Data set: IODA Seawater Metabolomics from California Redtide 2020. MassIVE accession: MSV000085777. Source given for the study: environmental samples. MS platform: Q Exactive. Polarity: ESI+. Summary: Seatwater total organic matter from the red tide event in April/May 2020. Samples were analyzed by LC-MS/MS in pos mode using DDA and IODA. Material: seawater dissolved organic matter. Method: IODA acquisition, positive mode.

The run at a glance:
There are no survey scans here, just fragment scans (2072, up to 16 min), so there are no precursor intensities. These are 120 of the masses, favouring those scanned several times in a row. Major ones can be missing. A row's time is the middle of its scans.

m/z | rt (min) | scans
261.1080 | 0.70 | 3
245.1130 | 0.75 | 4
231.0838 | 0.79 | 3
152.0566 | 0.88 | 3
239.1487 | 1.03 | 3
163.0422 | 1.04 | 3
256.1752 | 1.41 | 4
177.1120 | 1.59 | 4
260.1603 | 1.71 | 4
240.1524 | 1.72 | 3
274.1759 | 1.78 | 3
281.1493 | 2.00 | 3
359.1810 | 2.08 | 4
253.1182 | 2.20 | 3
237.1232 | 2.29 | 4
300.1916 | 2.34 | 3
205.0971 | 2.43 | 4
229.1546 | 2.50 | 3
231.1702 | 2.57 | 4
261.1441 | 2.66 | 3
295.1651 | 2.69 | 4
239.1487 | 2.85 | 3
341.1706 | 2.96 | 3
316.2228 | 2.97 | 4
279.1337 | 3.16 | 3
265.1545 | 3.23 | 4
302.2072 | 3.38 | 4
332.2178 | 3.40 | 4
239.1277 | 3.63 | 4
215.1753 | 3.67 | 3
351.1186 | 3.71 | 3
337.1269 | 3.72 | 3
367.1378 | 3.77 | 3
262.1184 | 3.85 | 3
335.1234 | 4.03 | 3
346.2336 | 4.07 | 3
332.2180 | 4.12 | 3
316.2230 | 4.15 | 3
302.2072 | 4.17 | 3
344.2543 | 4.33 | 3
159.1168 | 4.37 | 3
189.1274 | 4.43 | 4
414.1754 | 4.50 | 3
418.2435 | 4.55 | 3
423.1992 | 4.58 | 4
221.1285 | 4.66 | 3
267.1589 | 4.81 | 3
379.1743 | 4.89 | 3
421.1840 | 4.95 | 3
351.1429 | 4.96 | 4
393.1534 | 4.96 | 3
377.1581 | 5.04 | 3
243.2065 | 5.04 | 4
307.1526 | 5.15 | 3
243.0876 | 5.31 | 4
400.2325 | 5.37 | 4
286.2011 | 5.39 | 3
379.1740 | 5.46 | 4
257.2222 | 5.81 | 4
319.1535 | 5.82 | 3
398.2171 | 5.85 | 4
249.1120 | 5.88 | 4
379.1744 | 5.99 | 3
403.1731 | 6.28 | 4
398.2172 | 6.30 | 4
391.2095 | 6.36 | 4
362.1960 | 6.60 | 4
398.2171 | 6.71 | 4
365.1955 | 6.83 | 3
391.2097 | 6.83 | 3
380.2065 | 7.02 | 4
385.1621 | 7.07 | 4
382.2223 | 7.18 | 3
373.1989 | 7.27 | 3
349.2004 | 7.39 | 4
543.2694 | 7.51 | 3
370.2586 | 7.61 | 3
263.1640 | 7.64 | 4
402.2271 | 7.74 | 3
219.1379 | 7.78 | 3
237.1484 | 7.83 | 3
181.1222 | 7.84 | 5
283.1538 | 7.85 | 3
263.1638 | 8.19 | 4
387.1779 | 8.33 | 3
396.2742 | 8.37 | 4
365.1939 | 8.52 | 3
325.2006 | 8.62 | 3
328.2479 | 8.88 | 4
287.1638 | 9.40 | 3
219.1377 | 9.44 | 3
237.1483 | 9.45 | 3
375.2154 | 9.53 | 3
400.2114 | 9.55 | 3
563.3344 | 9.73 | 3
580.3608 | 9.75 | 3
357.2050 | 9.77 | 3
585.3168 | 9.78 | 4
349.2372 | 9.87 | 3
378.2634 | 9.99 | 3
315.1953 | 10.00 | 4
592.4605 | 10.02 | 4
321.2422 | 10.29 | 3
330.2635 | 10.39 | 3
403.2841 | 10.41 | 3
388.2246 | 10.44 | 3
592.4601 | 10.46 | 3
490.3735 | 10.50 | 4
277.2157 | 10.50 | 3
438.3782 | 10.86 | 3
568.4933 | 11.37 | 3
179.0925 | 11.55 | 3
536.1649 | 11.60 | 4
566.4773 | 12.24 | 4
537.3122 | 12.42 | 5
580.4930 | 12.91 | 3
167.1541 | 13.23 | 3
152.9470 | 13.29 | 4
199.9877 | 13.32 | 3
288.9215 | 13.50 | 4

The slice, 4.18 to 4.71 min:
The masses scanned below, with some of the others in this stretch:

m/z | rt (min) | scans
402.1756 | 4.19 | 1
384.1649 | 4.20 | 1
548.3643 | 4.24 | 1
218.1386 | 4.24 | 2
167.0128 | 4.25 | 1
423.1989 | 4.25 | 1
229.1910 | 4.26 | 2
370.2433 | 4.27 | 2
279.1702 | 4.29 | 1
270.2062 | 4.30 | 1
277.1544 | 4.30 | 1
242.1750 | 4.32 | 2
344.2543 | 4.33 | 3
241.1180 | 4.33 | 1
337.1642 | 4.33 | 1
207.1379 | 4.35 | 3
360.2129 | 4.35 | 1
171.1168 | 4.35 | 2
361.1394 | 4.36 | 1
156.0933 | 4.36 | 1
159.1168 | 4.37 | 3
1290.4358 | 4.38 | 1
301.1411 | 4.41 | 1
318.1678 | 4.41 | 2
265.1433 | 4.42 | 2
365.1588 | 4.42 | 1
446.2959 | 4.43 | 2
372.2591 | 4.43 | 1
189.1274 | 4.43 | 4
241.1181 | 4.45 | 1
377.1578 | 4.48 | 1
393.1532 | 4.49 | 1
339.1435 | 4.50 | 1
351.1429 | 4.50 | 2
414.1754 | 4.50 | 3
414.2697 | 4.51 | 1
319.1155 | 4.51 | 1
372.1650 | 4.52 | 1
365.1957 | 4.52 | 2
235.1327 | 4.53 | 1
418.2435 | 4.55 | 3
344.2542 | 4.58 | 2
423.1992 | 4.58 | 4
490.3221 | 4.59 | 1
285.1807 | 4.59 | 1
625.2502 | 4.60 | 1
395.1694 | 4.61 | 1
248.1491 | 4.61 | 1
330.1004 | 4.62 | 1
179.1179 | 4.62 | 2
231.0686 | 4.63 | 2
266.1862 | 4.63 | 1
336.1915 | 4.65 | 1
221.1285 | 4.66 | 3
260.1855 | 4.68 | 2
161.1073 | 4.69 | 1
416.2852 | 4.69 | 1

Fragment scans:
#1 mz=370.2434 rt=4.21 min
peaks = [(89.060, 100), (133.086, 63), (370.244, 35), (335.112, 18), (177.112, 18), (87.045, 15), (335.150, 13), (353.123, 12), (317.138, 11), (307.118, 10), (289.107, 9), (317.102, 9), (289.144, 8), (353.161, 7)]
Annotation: Ion C16H36NO8+, likely [M+NH4]+ of C16H32O8; structure open. This scan alone may not settle the call. Confidence 0.91.
Peak assignments:
- m/z 87.045 C4H7O2+
- m/z 89.060 C4H9O2+
- m/z 177.112 C8H17O4+
- m/z 370.244 C16H36NO8+ (precursor)

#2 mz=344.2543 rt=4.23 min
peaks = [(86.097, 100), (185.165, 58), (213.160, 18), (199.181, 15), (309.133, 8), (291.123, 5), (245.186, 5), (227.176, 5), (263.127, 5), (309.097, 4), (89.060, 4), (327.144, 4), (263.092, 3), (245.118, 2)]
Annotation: [M+H]+ of C17H33N3O4; a weak lead is Val-Leu-Ile, CCC(C)C(NC(=O)C(CC(C)C)NC(=O)C(N)C(C)C)C(=O)O or something close to it. Confidence 0.51. Class: Polypeptides.
Peak assignments:
- m/z 86.097 C5H12N+
- m/z 185.165 C10H21N2O+
- m/z 199.181 C11H23N2O+
- m/z 213.160 C11H21N2O2+
- m/z 227.176 C12H23N2O2+
- m/z 245.186 C12H25N2O3+

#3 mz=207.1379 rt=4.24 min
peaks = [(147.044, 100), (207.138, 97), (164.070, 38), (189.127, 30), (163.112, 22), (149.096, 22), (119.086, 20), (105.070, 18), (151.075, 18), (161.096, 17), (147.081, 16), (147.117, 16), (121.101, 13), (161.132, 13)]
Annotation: Ion formula C13H19O2+; adduct and structure open. Confidence 1.00.
Peak assignments:
- m/z 105.070 C8H9+
- m/z 119.086 C9H11+
- m/z 147.081 C10H11O+
- m/z 147.117 C11H15+
- m/z 149.096 C10H13O+
- m/z 151.075 C9H11O2+
- m/z 161.096 C11H13O+
- m/z 161.132 C12H17+
- m/z 163.112 C11H15O+
- m/z 189.127 C13H17O+
- m/z 207.138 C13H19O2+ (precursor)

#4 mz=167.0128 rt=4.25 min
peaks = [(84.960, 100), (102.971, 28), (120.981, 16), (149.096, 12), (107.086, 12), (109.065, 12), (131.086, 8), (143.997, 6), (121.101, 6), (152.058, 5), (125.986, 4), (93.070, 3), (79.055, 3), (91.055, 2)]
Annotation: Reads as inorganic or metal-containing ion. Confidence 0.80.

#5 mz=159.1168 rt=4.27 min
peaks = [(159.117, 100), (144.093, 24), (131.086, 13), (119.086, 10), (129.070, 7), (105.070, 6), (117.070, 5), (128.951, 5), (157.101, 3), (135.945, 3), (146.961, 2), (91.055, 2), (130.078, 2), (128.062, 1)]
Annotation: Ion formula C12H15+; adduct and structure open. Confidence 0.92.
Peak assignments:
- m/z 91.055 C7H7+
- m/z 105.070 C8H9+
- m/z 117.070 C9H9+
- m/z 119.086 C9H11+
- m/z 129.070 C10H9+
- m/z 144.093 C11H12+•
- m/z 159.117 C12H15+ (precursor)

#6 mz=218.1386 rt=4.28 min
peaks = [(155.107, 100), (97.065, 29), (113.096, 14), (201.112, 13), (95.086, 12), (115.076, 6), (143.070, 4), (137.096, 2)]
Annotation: Ion formula C10H20NO4+; adduct and structure open. Confidence 1.00.
Peak assignments:
- m/z 95.086 C7H11+
- m/z 97.065 C6H9O+
- m/z 113.096 C7H13O+
- m/z 115.076 C6H11O2+
- m/z 143.070 C7H11O3+
- m/z 155.107 C9H15O2+
- m/z 201.112 C10H17O4+

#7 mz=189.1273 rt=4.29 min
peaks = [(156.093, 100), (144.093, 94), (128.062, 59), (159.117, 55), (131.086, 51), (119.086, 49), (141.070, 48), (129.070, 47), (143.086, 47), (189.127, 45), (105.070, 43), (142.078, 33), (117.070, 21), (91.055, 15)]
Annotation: Ion formula C13H17O+; adduct and structure open. Confidence 1.00.
Peak assignments:
- m/z 91.055 C7H7+
- m/z 105.070 C8H9+
- m/z 117.070 C9H9+
- m/z 119.086 C9H11+
- m/z 128.062 C10H8+•
- m/z 129.070 C10H9+
- m/z 141.070 C11H9+
- m/z 142.078 C11H10+•
- m/z 143.086 C11H11+
- m/z 144.093 C11H12+•
- m/z 156.093 C12H12+•
- m/z 159.117 C12H15+
- m/z 189.127 C13H17O+ (precursor)

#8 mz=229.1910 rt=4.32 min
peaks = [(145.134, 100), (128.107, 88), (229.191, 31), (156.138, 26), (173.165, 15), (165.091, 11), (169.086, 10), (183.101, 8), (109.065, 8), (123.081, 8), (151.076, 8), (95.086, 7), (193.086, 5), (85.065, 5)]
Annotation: Ion C12H25N2O2+, likely [M+H]+ of C12H24N2O2; structure open. Confidence 0.97.
Peak assignments:
- m/z 85.065 C5H9O+
- m/z 95.086 C7H11+
- m/z 109.065 C7H9O+
- m/z 128.107 C7H14NO+
- m/z 145.134 C7H17N2O+
- m/z 156.138 C9H18NO+
- m/z 173.165 C9H21N2O+
- m/z 229.191 C12H25N2O2+ (precursor)

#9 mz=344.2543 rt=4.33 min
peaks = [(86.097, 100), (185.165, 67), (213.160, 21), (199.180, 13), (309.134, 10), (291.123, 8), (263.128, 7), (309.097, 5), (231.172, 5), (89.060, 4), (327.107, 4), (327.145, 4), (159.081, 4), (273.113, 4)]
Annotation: [M+H]+ of C17H33N3O4; a weak lead is Val-Leu-Ile, CCC(C)C(NC(=O)C(CC(C)C)NC(=O)C(N)C(C)C)C(=O)O or something close to it. Confidence 0.50. Class: Polypeptides.
Peak assignments:
- m/z 86.097 C5H12N+
- m/z 185.165 C10H21N2O+
- m/z 199.180 C11H23N2O+
- m/z 213.160 C11H21N2O2+
- m/z 231.172 C11H23N2O3+

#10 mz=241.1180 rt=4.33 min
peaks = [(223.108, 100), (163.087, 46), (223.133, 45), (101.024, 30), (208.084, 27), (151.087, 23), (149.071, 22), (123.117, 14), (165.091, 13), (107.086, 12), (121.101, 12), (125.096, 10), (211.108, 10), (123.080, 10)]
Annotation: Ion C11H17N2O4+, likely [M+H]+ of C11H16N2O4; structure open. Confidence 0.97.
Peak assignments:
- m/z 101.024 C4H5O3+
- m/z 107.086 C8H11+
- m/z 123.117 C9H15+
- m/z 125.096 C8H13O+
- m/z 149.071 C8H9N2O+
- m/z 151.087 C8H11N2O+
- m/z 163.087 C9H11N2O+
- m/z 208.084 C10H12N2O3+•
- m/z 211.108 C10H15N2O3+
- m/z 223.108 C11H15N2O3+

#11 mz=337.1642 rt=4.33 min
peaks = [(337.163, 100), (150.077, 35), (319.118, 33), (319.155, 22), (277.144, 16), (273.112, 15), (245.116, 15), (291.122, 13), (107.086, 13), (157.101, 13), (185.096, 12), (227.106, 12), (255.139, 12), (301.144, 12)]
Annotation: Mass differences fit H2O to 319.155, C2H6O to 291.122, C2H4O2 to 277.144, C6H12O6 to 157.101. Low-mass fragments fit 157.101 C12H13+, 150.077 C6H8N5+, 107.086 C8H11+.

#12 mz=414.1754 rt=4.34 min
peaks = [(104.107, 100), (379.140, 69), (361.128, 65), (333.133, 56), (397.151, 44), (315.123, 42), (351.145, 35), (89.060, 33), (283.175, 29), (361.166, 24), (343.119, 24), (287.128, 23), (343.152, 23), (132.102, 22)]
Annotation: Ion formula C19H28NO9+; adduct and structure open. Confidence 1.00.
Peak assignments:
- m/z 89.060 C4H9O2+
- m/z 287.128 C17H19O4+
- m/z 315.123 C18H19O5+
- m/z 333.133 C18H21O6+
- m/z 343.119 C19H19O6+
- m/z 351.145 C18H23O7+
- m/z 361.128 C19H21O7+
- m/z 379.140 C19H23O8+
- m/z 397.151 C19H25O9+

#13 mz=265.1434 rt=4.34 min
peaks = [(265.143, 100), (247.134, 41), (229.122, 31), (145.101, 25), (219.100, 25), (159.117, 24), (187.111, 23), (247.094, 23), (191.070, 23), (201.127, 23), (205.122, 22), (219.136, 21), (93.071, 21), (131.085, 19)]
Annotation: Ion formula C15H21O4+; adduct and structure open. Confidence 1.00.
Peak assignments:
- m/z 93.071 C7H9+
- m/z 159.117 C12H15+
- m/z 187.111 C13H15O+
- m/z 191.070 C11H11O3+
- m/z 201.127 C14H17O+
- m/z 205.122 C13H17O2+
- m/z 229.122 C15H17O2+
- m/z 247.134 C15H19O3+
- m/z 265.143 C15H21O4+ (precursor)

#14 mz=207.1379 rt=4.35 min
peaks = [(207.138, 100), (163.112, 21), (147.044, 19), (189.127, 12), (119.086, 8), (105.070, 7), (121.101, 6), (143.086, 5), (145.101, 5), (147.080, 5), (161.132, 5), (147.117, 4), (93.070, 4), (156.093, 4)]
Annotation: Ion formula C13H19O2+; adduct and structure open. Confidence 1.00.
Peak assignments:
- m/z 93.070 C7H9+
- m/z 105.070 C8H9+
- m/z 119.086 C9H11+
- m/z 143.086 C11H11+
- m/z 147.080 C10H11O+
- m/z 147.117 C11H15+
- m/z 156.093 C12H12+•
- m/z 161.132 C12H17+
- m/z 163.112 C11H15O+
- m/z 189.127 C13H17O+
- m/z 207.138 C13H19O2+ (precursor)

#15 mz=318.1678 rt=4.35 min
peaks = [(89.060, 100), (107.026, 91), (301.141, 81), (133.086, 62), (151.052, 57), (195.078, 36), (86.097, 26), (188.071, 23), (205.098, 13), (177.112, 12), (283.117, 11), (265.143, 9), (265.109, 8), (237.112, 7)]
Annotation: Best ion formula, uncertain: C12H29ClNO6+. Confidence 0.84.
Peak assignments:
- m/z 89.060 C4H9O2+
- m/z 107.026 C4H8ClO+
- m/z 151.052 C6H12ClO2+
- m/z 205.098 C10H18ClO2+
- m/z 301.141 C12H26ClO6+

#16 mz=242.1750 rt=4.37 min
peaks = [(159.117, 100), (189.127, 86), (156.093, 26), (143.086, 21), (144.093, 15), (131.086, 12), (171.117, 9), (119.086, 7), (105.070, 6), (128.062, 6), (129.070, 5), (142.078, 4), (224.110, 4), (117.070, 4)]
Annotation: Ion C13H24NO3+, likely [M+NH4]+ of C13H20O3; structure open. Confidence 0.84.
Possible structures for C13H20O3 [M+NH4]+ (probability):
- 0.23 2-[3,5-bis(2-hydroxyethyl)-4-methylphenyl]ethanol, Cc1c(CCO)cc(CCO)cc1CCO
- 0.77 none of these
Peak assignments:
- m/z 105.070 C8H9+
- m/z 119.086 C9H11+
- m/z 129.070 C10H9+
- m/z 143.086 C11H11+
- m/z 144.093 C11H12+•
- m/z 156.093 C12H12+•
- m/z 159.117 C12H15+
- m/z 171.117 C13H15+
- m/z 189.127 C13H17O+

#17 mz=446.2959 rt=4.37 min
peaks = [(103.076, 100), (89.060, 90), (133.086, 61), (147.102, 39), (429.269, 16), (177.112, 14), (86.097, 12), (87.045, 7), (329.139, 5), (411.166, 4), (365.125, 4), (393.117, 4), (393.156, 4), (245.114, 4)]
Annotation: Ion C19H44NO10+, likely [M+NH4]+ of C19H40O10; structure open. Confidence 0.95. Class: Organooxygen compounds.
Possible structures for C19H40O10 [M+NH4]+ (probability):
- 0.50 nonaethylene glycol monomethyl ether, COCCOCCOCCOCCOCCOCCOCCOCCOCCO
- 0.50 none of these
Peak assignments:
- m/z 87.045 C4H7O2+
- m/z 89.060 C4H9O2+
- m/z 103.076 C5H11O2+
- m/z 147.102 C7H15O3+
- m/z 177.112 C8H17O4+
- m/z 429.269 C19H41O10+

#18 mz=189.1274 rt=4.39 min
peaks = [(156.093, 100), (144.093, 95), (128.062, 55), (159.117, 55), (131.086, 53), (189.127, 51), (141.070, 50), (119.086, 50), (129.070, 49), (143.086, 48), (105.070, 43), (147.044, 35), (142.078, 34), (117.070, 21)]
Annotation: Ion formula C13H17O+; adduct and structure open. Confidence 1.00.
Peak assignments:
- m/z 105.070 C8H9+
- m/z 117.070 C9H9+
- m/z 119.086 C9H11+
- m/z 128.062 C10H8+•
- m/z 129.070 C10H9+
- m/z 141.070 C11H9+
- m/z 142.078 C11H10+•
- m/z 143.086 C11H11+
- m/z 144.093 C11H12+•
- m/z 156.093 C12H12+•
- m/z 159.117 C12H15+
- m/z 189.127 C13H17O+ (precursor)

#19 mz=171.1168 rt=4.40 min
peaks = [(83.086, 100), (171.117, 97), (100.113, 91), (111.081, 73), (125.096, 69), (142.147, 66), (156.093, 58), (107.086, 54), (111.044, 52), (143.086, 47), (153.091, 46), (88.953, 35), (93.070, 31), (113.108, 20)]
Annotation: Best ion formula, uncertain: C13H15+.

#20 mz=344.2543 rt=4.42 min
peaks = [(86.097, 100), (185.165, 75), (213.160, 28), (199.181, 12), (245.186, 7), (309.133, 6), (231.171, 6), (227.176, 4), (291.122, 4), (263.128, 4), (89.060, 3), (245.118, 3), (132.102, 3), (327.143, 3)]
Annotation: [M+H]+ of C17H33N3O4; a weak lead is Val-Leu-Ile, CCC(C)C(NC(=O)C(CC(C)C)NC(=O)C(N)C(C)C)C(=O)O or something close to it. Confidence 0.51. Class: Polypeptides.
Peak assignments:
- m/z 86.097 C5H12N+
- m/z 185.165 C10H21N2O+
- m/z 199.181 C11H23N2O+
- m/z 213.160 C11H21N2O2+
- m/z 227.176 C12H23N2O2+
- m/z 231.171 C11H23N2O3+
- m/z 245.186 C12H25N2O3+

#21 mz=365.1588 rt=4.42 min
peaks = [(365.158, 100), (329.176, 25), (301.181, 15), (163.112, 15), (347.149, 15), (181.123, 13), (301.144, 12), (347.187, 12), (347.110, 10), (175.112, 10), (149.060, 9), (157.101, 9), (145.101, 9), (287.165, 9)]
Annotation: Best ion formula, uncertain: C19H25O7+. Confidence 0.71.
Peak assignments:
- m/z 149.060 C9H9O2+
- m/z 157.101 C12H13+
- m/z 163.112 C11H15O+
- m/z 175.112 C12H15O+
- m/z 181.123 C11H17O2+
- m/z 287.165 C18H23O3+
- m/z 301.144 C18H21O4+
- m/z 347.149 C19H23O6+
- m/z 365.158 C19H25O7+ (precursor)

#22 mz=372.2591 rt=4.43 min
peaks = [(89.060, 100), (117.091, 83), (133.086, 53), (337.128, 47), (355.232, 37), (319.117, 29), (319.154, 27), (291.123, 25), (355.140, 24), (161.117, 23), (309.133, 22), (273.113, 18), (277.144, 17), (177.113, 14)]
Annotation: Ion C16H38NO8+, likely [M+NH4]+ of C16H34O8; structure open. Confidence 0.98. Class: Organooxygen compounds.
Possible structures for C16H34O8 [M+NH4]+ (probability):
- 0.44 CCOCCOCCOCCOCCOCCOCCOCCO
- 0.56 none of these
Peak assignments:
- m/z 89.060 C4H9O2+
- m/z 117.091 C6H13O2+
- m/z 161.117 C8H17O3+
- m/z 177.113 C8H17O4+
- m/z 355.232 C16H35O8+

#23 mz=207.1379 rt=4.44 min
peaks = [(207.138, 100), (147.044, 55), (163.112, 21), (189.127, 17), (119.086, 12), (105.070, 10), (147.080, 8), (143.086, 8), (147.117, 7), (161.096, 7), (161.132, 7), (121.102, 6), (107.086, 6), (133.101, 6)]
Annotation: Ion formula C13H19O2+; adduct and structure open. Confidence 1.00.
Peak assignments:
- m/z 105.070 C8H9+
- m/z 107.086 C8H11+
- m/z 119.086 C9H11+
- m/z 143.086 C11H11+
- m/z 147.080 C10H11O+
- m/z 147.117 C11H15+
- m/z 161.096 C11H13O+
- m/z 161.132 C12H17+
- m/z 163.112 C11H15O+
- m/z 189.127 C13H17O+
- m/z 207.138 C13H19O2+ (precursor)

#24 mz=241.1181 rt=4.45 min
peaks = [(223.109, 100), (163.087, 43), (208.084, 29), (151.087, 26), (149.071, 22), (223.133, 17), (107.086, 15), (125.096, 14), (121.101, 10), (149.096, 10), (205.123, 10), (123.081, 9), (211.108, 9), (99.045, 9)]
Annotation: Ion formula C11H17N2O4+; adduct and structure open. Confidence 0.99.
Peak assignments:
- m/z 99.045 C5H7O2+
- m/z 107.086 C8H11+
- m/z 125.096 C8H13O+
- m/z 149.071 C8H9N2O+
- m/z 149.096 C10H13O+
- m/z 151.087 C8H11N2O+
- m/z 163.087 C9H11N2O+
- m/z 208.084 C10H12N2O3+•
- m/z 211.108 C10H15N2O3+
- m/z 223.109 C11H15N2O3+

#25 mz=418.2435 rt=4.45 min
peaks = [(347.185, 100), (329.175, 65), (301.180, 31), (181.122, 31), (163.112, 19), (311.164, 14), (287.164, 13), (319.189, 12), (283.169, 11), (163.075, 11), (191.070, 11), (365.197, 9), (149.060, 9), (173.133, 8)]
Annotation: Best ion formula, uncertain: C20H36NO8+. Confidence 0.62.
Peak assignments:
- m/z 149.060 C9H9O2+
- m/z 163.075 C10H11O2+
- m/z 163.112 C11H15O+
- m/z 173.133 C13H17+
- m/z 181.122 C11H17O2+
- m/z 191.070 C11H11O3+
- m/z 283.169 C19H23O2+
- m/z 287.164 C18H23O3+
- m/z 301.180 C19H25O3+
- m/z 329.175 C20H25O4+
- m/z 347.185 C20H27O5+
- m/z 365.197 C20H29O6+

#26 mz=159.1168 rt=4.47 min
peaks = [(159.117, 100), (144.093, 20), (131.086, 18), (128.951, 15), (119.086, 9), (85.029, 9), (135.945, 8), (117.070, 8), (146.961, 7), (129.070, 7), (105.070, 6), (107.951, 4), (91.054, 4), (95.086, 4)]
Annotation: Best ion formula, uncertain: C12H15+. Confidence 0.65.
Peak assignments:
- m/z 91.054 C7H7+
- m/z 95.086 C7H11+
- m/z 105.070 C8H9+
- m/z 117.070 C9H9+
- m/z 119.086 C9H11+
- m/z 129.070 C10H9+
- m/z 144.093 C11H12+•
- m/z 159.117 C12H15+ (precursor)

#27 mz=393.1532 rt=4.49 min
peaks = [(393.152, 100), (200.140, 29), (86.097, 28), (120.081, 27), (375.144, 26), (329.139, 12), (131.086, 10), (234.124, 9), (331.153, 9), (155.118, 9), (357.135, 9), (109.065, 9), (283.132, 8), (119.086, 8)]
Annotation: Mass differences fit H2O to 375.144, CH2O2 + H2O to 329.139. Low-mass fragments fit 155.118 C8H15N2O+, 120.081 C8H10N+, 119.086 C9H11+, 109.065 C7H9O+, 86.097 C5H12N+. Often a marker: 120.081 (phenylalanine immonium), 86.097 (leucine or isoleucine immonium); isomers are possible. Tentative formulas, best first: C19H22N4NaO4+ 0.11; C14H26N4O7P+ 0.11; C15H26ClN4O6+ 0.09.

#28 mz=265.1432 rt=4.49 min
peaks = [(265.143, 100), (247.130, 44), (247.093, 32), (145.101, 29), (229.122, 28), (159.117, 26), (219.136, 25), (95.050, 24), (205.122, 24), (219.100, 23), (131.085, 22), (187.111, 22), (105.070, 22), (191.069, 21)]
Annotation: Ion formula C15H21O4+; adduct and structure open. Confidence 1.00.
Possible structures (probability):
- 0.16 artemisinin, CC1CCC2C(C)C(=O)OC3OC4(C)CCC1C32OO4 as [M+H-H2O]+
- 0.05 CC1=C2CC3OC3(C)CCC3OC3(C)CC2OC1=O as [M+H]+
- 0.04 Michelenolide, C=C1C(=O)OC2C1CCC1(C)OC1CCC1(C)OC21 as [M+H]+
- 0.75 none of these
Peak assignments:
- m/z 95.050 C6H7O+
- m/z 105.070 C8H9+
- m/z 159.117 C12H15+
- m/z 187.111 C13H15O+
- m/z 205.122 C13H17O2+
- m/z 229.122 C15H17O2+
- m/z 265.143 C15H21O4+ (precursor)

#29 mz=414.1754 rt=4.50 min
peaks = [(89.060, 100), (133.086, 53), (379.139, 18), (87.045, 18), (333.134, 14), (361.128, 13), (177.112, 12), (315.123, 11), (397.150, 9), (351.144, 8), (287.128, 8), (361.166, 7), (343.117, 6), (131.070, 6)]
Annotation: Ion C19H28NO9+, likely [M+NH4]+ of C19H24O9; structure open. Confidence 0.97.
Peak assignments:
- m/z 87.045 C4H7O2+
- m/z 89.060 C4H9O2+
- m/z 131.070 C6H11O3+
- m/z 177.112 C8H17O4+
- m/z 287.128 C17H19O4+
- m/z 315.123 C18H19O5+
- m/z 333.134 C18H21O6+
- m/z 343.117 C19H19O6+
- m/z 351.144 C18H23O7+
- m/z 361.128 C19H21O7+
- m/z 379.139 C19H23O8+
- m/z 397.150 C19H25O9+

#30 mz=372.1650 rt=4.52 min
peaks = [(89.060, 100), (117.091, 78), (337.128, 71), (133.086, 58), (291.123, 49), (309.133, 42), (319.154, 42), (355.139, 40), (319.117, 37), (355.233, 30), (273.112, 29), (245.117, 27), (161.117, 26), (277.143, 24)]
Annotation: Ion C17H26NO8+, likely [M+NH4]+ of C17H22O8; structure open. Confidence 0.95.
Peak assignments:
- m/z 89.060 C4H9O2+
- m/z 117.091 C6H13O2+
- m/z 161.117 C8H17O3+
- m/z 245.117 C15H17O3+
- m/z 273.112 C16H17O4+
- m/z 277.143 C16H21O4+
- m/z 291.123 C16H19O5+
- m/z 309.133 C16H21O6+
- m/z 319.117 C17H19O6+
- m/z 337.128 C17H21O7+
- m/z 355.139 C17H23O8+

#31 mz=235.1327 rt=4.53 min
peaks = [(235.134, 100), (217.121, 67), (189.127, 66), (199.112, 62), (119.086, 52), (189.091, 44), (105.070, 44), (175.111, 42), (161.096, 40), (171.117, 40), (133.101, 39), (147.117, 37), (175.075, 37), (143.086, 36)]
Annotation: Ion C14H19O3+, likely [M+H]+ of C14H18O3; structure open. Confidence 0.84.
Peak assignments:
- m/z 105.070 C8H9+
- m/z 119.086 C9H11+
- m/z 143.086 C11H11+
- m/z 147.117 C11H15+
- m/z 161.096 C11H13O+
- m/z 171.117 C13H15+
- m/z 175.075 C11H11O2+
- m/z 175.111 C12H15O+
- m/z 189.091 C12H13O2+
- m/z 189.127 C13H17O+
- m/z 199.112 C14H15O+
- m/z 235.134 C14H19O3+ (precursor)

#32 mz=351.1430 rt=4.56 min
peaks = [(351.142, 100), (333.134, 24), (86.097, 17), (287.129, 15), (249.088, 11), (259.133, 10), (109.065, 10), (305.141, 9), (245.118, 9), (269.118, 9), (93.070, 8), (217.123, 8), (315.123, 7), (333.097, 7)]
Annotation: Mass differences fit H2O to 333.134, 2 H2O to 315.123, CH2O2 + H2O to 287.129. Low-mass fragments fit 109.065 C7H9O+, 93.070 C7H9+, 86.097 C5H12N+. Often a marker: 86.097 (leucine or isoleucine immonium); isomers are possible.

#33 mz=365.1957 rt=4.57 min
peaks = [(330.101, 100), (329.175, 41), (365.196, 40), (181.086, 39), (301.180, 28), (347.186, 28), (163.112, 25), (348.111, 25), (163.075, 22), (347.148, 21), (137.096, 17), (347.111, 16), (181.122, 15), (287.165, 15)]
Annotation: Ion formula C20H29O6+; adduct and structure open. Confidence 0.96.
Peak assignments:
- m/z 137.096 C9H13O+
- m/z 163.075 C10H11O2+
- m/z 163.112 C11H15O+
- m/z 181.086 C10H13O3+
- m/z 181.122 C11H17O2+
- m/z 287.165 C18H23O3+
- m/z 301.180 C19H25O3+
- m/z 329.175 C20H25O4+
- m/z 347.186 C20H27O5+
- m/z 365.196 C20H29O6+ (precursor)

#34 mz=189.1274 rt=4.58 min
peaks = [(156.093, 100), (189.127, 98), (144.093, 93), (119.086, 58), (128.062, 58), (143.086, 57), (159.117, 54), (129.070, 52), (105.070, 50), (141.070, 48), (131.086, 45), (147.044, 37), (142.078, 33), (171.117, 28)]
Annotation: Ion formula C13H17O+; adduct and structure open. Confidence 1.00.
Peak assignments:
- m/z 105.070 C8H9+
- m/z 119.086 C9H11+
- m/z 128.062 C10H8+•
- m/z 129.070 C10H9+
- m/z 141.070 C11H9+
- m/z 142.078 C11H10+•
- m/z 143.086 C11H11+
- m/z 144.093 C11H12+•
- m/z 156.093 C12H12+•
- m/z 159.117 C12H15+
- m/z 171.117 C13H15+
- m/z 189.127 C13H17O+ (precursor)

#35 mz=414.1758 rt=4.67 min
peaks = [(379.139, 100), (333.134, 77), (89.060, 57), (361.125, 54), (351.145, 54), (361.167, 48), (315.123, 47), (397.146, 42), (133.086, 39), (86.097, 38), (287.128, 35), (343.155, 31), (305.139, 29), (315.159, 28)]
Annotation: Ion formula C19H28NO9+; adduct and structure open. Confidence 1.00.
Peak assignments:
- m/z 89.060 C4H9O2+
- m/z 287.128 C17H19O4+
- m/z 305.139 C17H21O5+
- m/z 315.123 C18H19O5+
- m/z 333.134 C18H21O6+
- m/z 351.145 C18H23O7+
- m/z 379.139 C19H23O8+

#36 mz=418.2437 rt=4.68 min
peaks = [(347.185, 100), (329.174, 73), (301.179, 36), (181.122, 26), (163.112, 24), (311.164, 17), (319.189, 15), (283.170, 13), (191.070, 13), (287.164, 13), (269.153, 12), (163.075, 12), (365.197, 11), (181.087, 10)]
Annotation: Best ion formula, uncertain: C20H36NO8+. Confidence 0.62.
Peak assignments:
- m/z 163.075 C10H11O2+
- m/z 163.112 C11H15O+
- m/z 181.087 C10H13O3+
- m/z 181.122 C11H17O2+
- m/z 191.070 C11H11O3+
- m/z 269.153 C18H21O2+
- m/z 283.170 C19H23O2+
- m/z 287.164 C18H23O3+
- m/z 301.179 C19H25O3+
- m/z 329.174 C20H25O4+
- m/z 347.185 C20H27O5+
- m/z 365.197 C20H29O6+

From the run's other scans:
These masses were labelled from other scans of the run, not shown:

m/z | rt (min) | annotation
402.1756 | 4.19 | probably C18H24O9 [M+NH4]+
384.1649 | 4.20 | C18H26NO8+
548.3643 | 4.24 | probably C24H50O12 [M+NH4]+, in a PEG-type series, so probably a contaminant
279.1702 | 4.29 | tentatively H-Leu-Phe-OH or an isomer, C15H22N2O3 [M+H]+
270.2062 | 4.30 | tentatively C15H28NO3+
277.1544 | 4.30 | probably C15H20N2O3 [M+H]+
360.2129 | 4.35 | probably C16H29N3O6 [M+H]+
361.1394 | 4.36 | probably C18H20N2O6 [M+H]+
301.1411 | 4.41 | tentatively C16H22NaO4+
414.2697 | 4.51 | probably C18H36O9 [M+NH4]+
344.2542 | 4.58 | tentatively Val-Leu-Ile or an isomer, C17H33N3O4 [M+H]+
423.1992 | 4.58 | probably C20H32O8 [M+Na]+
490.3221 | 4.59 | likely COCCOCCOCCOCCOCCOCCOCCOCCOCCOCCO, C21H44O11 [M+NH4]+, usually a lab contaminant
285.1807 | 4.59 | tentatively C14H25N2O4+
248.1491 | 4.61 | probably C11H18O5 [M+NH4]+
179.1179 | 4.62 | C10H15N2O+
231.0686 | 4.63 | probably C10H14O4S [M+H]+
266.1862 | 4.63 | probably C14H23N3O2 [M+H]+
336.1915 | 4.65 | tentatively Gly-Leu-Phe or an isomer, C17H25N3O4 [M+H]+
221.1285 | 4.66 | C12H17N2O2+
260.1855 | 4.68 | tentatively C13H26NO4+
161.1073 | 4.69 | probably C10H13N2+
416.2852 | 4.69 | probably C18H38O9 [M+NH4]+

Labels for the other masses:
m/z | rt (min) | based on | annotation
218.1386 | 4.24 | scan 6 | C10H20NO4+
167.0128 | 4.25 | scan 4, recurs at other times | probably an inorganic or metal-containing ion (perhaps background, or a peak's tail)
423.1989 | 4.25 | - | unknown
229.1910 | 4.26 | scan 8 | probably C12H24N2O2 [M+H]+
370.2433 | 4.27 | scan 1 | probably C16H32O8 [M+NH4]+
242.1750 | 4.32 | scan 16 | probably C13H20O3 [M+NH4]+
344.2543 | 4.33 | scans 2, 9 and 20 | tentatively Val-Leu-Ile or an isomer, C17H33N3O4 [M+H]+
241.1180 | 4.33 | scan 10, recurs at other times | probably C11H16N2O4 [M+H]+ (perhaps background, or a peak's tail)
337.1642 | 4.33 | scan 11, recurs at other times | unknown (perhaps background, or a peak's tail)
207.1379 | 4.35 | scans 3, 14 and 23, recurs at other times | C13H19O2+ (perhaps background, or a peak's tail)
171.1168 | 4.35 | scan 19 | tentatively C13H15+
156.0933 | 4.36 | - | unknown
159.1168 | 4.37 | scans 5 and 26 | C12H15+
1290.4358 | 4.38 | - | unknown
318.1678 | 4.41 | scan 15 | tentatively C12H29ClNO6+, in a PEG-type series, so probably a contaminant
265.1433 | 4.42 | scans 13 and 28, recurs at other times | C15H21O4+ (perhaps background, or a peak's tail)
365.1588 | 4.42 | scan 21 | tentatively C19H25O7+
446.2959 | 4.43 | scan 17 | probably C19H40O10 [M+NH4]+
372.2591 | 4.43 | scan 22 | probably C16H34O8 [M+NH4]+
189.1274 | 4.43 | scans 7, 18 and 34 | C13H17O+
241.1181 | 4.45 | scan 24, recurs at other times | C11H17N2O4+ (perhaps background, or a peak's tail)
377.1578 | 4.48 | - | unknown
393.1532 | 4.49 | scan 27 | unknown
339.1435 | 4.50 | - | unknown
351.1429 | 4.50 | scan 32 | unknown
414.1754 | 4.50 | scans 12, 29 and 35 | probably C19H24O9 [M+NH4]+
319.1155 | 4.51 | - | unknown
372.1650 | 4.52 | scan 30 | probably C17H22O8 [M+NH4]+
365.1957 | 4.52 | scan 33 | C20H29O6+
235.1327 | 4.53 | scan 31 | probably C14H18O3 [M+H]+
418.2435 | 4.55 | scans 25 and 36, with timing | probably [M+NH4]+ of the molecule that gives 423.1992 (C20H32O8)
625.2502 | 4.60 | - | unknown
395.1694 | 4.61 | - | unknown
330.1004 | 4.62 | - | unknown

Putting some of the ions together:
- At 4.58 min, 2 masses probably come from one molecule, C20H32O8: 423.1992 [M+Na]+ and 418.2435 [M+NH4]+.